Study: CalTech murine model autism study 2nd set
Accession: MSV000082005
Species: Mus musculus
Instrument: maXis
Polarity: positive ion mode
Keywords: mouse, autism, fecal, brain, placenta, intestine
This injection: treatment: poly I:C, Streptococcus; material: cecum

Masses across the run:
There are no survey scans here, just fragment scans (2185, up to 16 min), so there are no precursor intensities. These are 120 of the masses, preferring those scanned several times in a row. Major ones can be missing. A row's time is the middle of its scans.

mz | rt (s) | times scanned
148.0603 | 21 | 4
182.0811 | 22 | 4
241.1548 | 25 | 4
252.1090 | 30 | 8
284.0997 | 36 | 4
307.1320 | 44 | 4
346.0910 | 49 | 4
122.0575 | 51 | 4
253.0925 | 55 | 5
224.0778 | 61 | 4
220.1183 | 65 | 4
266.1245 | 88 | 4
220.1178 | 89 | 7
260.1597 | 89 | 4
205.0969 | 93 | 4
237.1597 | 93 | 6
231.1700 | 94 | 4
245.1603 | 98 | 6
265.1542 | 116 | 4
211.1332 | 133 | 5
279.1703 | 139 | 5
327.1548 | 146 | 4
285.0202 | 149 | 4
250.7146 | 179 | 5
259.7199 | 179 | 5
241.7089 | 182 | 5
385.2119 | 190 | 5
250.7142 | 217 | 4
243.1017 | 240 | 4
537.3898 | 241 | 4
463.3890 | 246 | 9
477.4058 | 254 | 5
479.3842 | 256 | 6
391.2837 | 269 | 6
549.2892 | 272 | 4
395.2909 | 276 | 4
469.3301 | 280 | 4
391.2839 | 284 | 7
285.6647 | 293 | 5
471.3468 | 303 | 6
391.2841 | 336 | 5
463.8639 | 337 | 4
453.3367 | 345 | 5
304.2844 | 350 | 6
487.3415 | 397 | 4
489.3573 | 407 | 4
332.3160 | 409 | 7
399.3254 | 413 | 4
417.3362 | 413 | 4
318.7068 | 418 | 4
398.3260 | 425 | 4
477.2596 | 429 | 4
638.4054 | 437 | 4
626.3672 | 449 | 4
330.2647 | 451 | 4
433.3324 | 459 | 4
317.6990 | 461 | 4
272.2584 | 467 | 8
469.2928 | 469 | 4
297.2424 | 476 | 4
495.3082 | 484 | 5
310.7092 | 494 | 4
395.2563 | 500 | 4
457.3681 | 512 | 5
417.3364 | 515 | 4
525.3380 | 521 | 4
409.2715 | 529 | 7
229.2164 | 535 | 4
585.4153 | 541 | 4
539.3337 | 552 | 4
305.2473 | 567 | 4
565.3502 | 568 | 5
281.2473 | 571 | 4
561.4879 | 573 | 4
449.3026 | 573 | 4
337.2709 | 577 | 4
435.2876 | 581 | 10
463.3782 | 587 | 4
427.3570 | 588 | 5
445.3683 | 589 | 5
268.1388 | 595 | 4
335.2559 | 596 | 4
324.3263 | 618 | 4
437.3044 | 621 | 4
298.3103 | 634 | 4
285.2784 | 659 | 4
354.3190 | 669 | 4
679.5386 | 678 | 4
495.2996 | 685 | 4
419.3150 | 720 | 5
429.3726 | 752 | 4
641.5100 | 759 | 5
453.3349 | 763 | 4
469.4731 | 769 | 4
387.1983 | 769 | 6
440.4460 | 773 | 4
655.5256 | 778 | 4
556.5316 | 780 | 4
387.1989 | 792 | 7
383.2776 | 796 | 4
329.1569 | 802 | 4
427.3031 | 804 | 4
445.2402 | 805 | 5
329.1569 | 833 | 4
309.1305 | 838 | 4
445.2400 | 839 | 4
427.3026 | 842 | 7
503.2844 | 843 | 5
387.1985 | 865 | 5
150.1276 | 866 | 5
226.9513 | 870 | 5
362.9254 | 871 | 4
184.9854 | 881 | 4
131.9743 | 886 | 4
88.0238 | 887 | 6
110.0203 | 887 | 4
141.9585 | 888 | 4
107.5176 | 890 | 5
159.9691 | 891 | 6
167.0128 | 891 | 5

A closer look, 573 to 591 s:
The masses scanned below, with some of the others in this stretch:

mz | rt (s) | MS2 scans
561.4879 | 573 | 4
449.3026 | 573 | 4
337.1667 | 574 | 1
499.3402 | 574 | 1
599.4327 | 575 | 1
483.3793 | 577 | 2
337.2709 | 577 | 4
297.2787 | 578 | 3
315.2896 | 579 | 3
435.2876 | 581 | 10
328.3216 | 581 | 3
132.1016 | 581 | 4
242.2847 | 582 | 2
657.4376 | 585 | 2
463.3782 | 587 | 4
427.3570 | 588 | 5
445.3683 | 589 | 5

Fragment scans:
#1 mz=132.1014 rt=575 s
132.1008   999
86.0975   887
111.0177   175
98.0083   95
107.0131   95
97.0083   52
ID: Likely formula C6H13NO2 ([M+H]+, ion C6H14NO2+). Confidence 0.86. Likely class: Carboxylic acids and derivatives.
Peak assignments:
- 86.0975 C5H12N+ loss of CH2O2
- 132.1008 C6H14NO2+ (precursor)
Possible structures for C6H13NO2 [M+H]+ (probability):
- Leucine, CC(C)CC(N)C(=O)O (37%)
- other (63%)

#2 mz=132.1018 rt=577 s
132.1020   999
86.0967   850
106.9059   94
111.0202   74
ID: Likely formula C6H13NO2 ([M+H]+, ion C6H14NO2+). Confidence 0.97. Likely class: Carboxylic acids and derivatives.
Peak assignments:
- 86.0967 C5H12N+ loss of CH2O2
- 132.1020 C6H14NO2+ (precursor)

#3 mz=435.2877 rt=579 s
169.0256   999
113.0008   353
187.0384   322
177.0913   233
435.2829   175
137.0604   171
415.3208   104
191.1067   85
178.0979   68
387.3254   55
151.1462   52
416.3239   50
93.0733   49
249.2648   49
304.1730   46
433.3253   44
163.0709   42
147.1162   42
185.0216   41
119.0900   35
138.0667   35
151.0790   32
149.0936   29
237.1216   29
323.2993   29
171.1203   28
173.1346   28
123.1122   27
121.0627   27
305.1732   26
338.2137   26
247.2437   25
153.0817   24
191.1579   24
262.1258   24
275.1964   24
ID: Likely formula C22H43O6P ([M+H]+, ion C22H44O6P+). A better scan would help confirm this. Confidence 0.89.
Peak assignments:
- 113.0008 CH6O4P+
- 137.0604 C8H9O2+
- 147.1162 C11H15+
- 169.0256 C4H10O5P+
- 177.0913 C11H13O2+
- 185.0216 C4H10O6P+
- 191.1067 C12H15O2+
- 435.2829 C22H44O6P+ (precursor)
Possible structures for C22H43O6P [M+H]+ (probability):
- CCCCCCCCC=CCCCCCCC=COCC(O)COP(=O)(O)OC (in silico) (12%)
- other (88%)

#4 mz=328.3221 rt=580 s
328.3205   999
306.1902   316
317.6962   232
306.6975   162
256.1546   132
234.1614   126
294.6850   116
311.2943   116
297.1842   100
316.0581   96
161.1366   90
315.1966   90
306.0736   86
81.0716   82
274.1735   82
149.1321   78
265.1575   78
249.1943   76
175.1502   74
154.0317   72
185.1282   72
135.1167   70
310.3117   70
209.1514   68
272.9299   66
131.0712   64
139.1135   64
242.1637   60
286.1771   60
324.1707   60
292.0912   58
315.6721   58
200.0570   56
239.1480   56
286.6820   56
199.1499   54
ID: Ion formula probably C20H42NO2+.

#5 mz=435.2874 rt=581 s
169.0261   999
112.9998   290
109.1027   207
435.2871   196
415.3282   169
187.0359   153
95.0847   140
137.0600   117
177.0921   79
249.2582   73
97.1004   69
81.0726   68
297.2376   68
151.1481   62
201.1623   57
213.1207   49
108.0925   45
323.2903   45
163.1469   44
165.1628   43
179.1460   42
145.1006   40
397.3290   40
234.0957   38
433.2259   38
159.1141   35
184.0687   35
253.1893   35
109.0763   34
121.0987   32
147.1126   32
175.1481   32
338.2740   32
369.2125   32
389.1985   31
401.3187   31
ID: Ion formula probably C22H44O6P+. Confidence 0.58.
Peak assignments:
- 95.0847 C7H11+
- 97.1004 C7H13+
- 112.9998 CH6O4P+
- 137.0600 C8H9O2+
- 145.1006 C11H13+
- 151.1481 C11H19+
- 165.1628 C12H21+
- 169.0261 C4H10O5P+
- 177.0921 C11H13O2+
- 187.0359 C4H12O6P+
- 249.2582 C18H33+ loss of C4H11O6P
- 435.2871 C22H44O6P+ (precursor)
Possible structures (probability):
- CCCCCCCCCCCCCCCCCC(=O)OCC(O)COP(=O)(O)OC as [M+H-H2O]+ (14%)
- (4-octadecanoyloxy-3-oxobutyl)phosphonic acid, CCCCCCCCCCCCCCCCCC(=O)OCC(=O)CCP(=O)(O)O as [M+H]+ (10%)
- other (76%)

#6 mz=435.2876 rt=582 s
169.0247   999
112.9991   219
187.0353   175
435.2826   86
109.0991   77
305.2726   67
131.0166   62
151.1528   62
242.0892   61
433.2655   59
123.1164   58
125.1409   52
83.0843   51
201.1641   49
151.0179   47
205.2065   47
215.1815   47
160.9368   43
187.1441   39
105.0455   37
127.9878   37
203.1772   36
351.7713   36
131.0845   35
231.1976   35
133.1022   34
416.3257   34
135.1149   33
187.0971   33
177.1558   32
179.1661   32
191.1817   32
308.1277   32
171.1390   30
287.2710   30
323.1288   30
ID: The ion is C22H44O6P+. A better scan would help confirm this.

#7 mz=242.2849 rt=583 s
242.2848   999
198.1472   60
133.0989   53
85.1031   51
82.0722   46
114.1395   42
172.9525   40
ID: The ion is C16H36N+.

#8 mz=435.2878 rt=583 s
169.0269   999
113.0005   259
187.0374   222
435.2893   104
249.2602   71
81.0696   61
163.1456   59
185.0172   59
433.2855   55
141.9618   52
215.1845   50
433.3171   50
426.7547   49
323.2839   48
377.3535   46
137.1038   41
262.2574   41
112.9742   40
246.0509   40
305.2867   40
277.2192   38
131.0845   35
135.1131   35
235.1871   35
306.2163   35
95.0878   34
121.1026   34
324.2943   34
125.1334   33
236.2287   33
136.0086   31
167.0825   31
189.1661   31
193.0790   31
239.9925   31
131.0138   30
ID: Ion formula probably C22H44O6P+. This ion alone may not settle the call. Confidence 0.63.
Peak assignments:
- 81.0696 C6H9+
- 113.0005 CH6O4P+
- 169.0269 C4H10O5P+
- 187.0374 C4H12O6P+
- 435.2893 C22H44O6P+ (precursor)

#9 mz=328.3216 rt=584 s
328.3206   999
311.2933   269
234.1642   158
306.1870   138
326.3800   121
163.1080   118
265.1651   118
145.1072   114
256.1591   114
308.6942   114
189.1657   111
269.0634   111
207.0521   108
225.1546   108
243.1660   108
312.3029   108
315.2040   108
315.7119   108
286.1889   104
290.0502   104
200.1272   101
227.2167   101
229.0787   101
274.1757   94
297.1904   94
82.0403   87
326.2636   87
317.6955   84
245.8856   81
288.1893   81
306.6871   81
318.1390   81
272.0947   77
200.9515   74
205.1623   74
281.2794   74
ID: The ion is C20H42NO2+. Much of the strong signal is not assigned to this ion.

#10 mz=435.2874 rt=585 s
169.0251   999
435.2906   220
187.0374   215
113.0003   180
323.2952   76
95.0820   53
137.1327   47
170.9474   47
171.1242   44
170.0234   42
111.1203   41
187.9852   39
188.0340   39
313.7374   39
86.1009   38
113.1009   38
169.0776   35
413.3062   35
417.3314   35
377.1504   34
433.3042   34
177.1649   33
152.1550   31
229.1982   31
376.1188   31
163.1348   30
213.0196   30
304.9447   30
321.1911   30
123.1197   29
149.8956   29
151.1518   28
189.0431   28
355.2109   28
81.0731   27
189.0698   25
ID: Ion formula probably C22H44O6P+. This ion alone may not settle the call. Confidence 0.69.
Peak assignments:
- 113.0003 CH6O4P+
- 137.1327 C10H17+
- 169.0251 C4H10O5P+
- 187.0374 C4H12O6P+
- 323.2952 C21H39O2+ loss of CH5O4P
- 435.2906 C22H44O6P+ (precursor)

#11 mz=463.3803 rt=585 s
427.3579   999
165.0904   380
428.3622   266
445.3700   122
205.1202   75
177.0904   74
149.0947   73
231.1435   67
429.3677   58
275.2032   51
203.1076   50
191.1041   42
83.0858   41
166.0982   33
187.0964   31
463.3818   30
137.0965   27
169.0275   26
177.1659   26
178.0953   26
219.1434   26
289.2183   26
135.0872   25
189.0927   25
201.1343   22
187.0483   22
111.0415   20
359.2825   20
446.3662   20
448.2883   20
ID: The ion is C29H51O4+. Confidence 1.00. Likely class: Prenol lipids.
Peak assignments:
- 83.0858 C6H11+
- 165.0904 C10H13O2+
- 177.0904 C11H13O2+
- 203.1076 C13H15O2+
- 275.2032 C18H27O2+ loss of C11H24O2
- 427.3579 C29H47O2+ loss of 2 H2O
- 445.3700 C29H49O3+ loss of H2O
- 463.3818 C29H51O4+ (precursor)

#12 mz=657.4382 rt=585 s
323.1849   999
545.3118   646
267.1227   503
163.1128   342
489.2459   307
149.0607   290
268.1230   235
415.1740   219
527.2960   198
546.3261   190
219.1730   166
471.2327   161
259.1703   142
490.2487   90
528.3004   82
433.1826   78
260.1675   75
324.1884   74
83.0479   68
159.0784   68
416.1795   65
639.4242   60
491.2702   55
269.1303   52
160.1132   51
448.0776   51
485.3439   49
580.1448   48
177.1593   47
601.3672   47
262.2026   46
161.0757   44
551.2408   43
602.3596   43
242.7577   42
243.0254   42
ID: [M+H]+ of C39H60O8; a weak lead is CC(C)(C)c1cc(CCC(=O)OCC(CO)(CO)COC(=O)CCc2cc(C(C)(C)C)c(O)c(C(C)(C)C)c2)cc(C(C)(C)C)c1O or something close to it. Confidence 0.52. Likely class: Benzene and substituted derivatives.
Peak assignments:
- 149.0607 C9H9O2+
- 163.1128 C11H15O+
- 259.1703 C17H23O2+
- 267.1227 C14H19O5+
- 268.1230 C21H16+•
- 323.1849 C18H27O5+
- 415.1740 C23H27O7+
- 489.2459 C27H37O8+ loss of C12H24
- 545.3118 C31H45O8+ loss of C8H16
- 639.4242 C39H59O7+ loss of H2O
Possible structures for C39H60O8 [M+H]+ (probability):
- CC(C)(C)c1cc(CCC(=O)OCC(CO)(CO)COC(=O)CCc2cc(C(C)(C)C)c(O)c(C(C)(C)C)c2)cc(C(C)(C)C)c1O (34%)
- CC(C)(C)c1cc(CCC(=O)OCC(C)(COC(=O)CCc2cc(C(C)(C)C)c(O)c(C(C)(C)C)c2)C(O)O)cc(C(C)(C)C)c1O (4%)
- other (62%)

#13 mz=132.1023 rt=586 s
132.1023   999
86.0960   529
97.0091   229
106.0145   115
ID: Likely formula C6H13NO2 ([M+H]+, ion C6H14NO2+). Confidence 0.98. Likely class: Carboxylic acids and derivatives.
Peak assignments:
- 86.0960 C5H12N+ loss of CH2O2
- 132.1023 C6H14NO2+ (precursor)

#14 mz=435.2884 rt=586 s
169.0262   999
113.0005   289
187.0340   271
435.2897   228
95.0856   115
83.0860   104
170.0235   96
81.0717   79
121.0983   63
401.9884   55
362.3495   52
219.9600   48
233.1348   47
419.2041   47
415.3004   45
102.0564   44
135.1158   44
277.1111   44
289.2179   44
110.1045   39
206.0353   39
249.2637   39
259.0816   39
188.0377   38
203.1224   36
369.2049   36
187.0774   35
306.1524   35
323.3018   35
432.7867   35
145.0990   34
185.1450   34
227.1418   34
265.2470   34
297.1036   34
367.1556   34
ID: Ion formula probably C22H44O6P+. This ion alone may not settle the call. Confidence 0.67.
Peak assignments:
- 83.0860 C6H11+
- 95.0856 C7H11+
- 113.0005 CH6O4P+
- 169.0262 C4H10O5P+
- 289.2179 C19H29O2+
- 435.2897 C22H44O6P+ (precursor)

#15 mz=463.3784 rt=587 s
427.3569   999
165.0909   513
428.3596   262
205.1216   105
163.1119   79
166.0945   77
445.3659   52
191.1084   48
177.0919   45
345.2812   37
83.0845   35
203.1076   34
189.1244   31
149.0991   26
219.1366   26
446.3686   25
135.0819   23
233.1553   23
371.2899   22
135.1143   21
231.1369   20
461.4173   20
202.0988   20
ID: The ion is C29H51O4+. Confidence 1.00. Likely class: Prenol lipids.
Peak assignments:
- 163.1119 C11H15O+
- 165.0909 C10H13O2+
- 177.0919 C11H13O2+
- 191.1084 C12H15O2+
- 205.1216 C13H17O2+
- 427.3569 C29H47O2+ loss of 2 H2O
- 445.3659 C29H49O3+ loss of H2O

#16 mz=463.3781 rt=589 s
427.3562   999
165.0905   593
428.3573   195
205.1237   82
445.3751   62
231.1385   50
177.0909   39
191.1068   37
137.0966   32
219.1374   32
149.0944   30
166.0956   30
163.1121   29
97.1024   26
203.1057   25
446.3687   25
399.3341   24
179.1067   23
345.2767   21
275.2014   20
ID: [M+H]+ of C29H50O4; a weak lead is Cc1c(C)c2c(c(C)c1O)CCC(C)(CCCC(C)CCCC(C)(O)CCCC(C)(C)O)O2 or something close to it. Confidence 0.51. Likely class: Prenol lipids.
Peak assignments:
- 165.0905 C10H13O2+
- 205.1237 C13H17O2+
- 231.1385 C15H19O2+
- 427.3562 C29H47O2+ loss of 2 H2O
Possible structures for C29H50O4 [M+H]+ (probability):
- Cc1c(C)c2c(c(C)c1O)CCC(C)(CCCC(C)CCCC(C)(O)CCCC(C)(C)O)O2 (37%)
- CC1=C(C)C(=O)C(CCC(C)(O)CCCC(C)CCCC(C)CCCC(C)(C)O)=C(C)C1=O (10%)
- Cc1c(C)c2c(c(C)c1O)CCC(C)(CCCC(C)CC(O)CC(C)CCCC(C)(C)O)O2 (9%)
- Cc1c(C)c2c(c(C)c1O)CC(O)C(C)(CCCC(C)CCCC(C)CCCC(C)CO)O2 (in silico) (4%)
- other (40%)

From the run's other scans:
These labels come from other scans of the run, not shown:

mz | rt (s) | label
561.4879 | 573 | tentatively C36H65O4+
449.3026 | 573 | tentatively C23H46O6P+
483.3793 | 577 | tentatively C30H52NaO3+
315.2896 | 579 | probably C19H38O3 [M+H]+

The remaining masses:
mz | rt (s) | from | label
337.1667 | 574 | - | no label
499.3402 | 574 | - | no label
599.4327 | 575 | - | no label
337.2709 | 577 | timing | probably [M+Na]+ of the molecule that gives 315.2896 (C19H38O3)
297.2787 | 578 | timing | probably [M+H-H2O]+ of the molecule that gives 315.2896 (C19H38O3)
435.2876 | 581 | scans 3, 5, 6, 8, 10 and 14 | probably C22H43O6P [M+H]+
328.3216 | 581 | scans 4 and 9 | tentatively C20H42NO2+
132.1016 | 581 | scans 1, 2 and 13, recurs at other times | probably C6H13NO2 [M+H]+ (perhaps background, or a peak's tail)
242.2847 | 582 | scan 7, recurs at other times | probably C16H36N+ (perhaps background, or a peak's tail)
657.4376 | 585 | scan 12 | tentatively CC(C)(C)c1cc(CCC(=O)OCC(CO)(CO)COC(=O)CCc2cc(C(C)(C)C)c(O)c(C(C)(C)C)c2)cc(C(C)(C)C)c1O or an isomer, C39H60O8 [M+H]+, usually a lab contaminant
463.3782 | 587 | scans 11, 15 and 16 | tentatively Cc1c(C)c2c(c(C)c1O)CCC(C)(CCCC(C)CCCC(C)(O)CCCC(C)(C)O)O2 or an isomer, C29H50O4 [M+H]+
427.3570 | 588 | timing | probably [M+H-2H2O]+ of the molecule that gives 463.3782 (C29H50O4)
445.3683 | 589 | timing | probably [M+H-H2O]+ of the molecule that gives 463.3782 (C29H50O4)

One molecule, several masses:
- At 579 s, 3 masses probably come from one molecule, C19H38O3: 315.2896 [M+H]+, 337.2709 [M+Na]+ and 297.2787 [M+H-H2O]+.
- At 587 s, 3 masses probably come from one molecule, tentatively Cc1c(C)c2c(c(C)c1O)CCC(C)(CCCC(C)CCCC(C)(O)CCCC(C)(C)O)O2 or an isomer (C29H50O4): 463.3782 [M+H]+, 445.3683 [M+H-H2O]+ and 427.3570 [M+H-2H2O]+.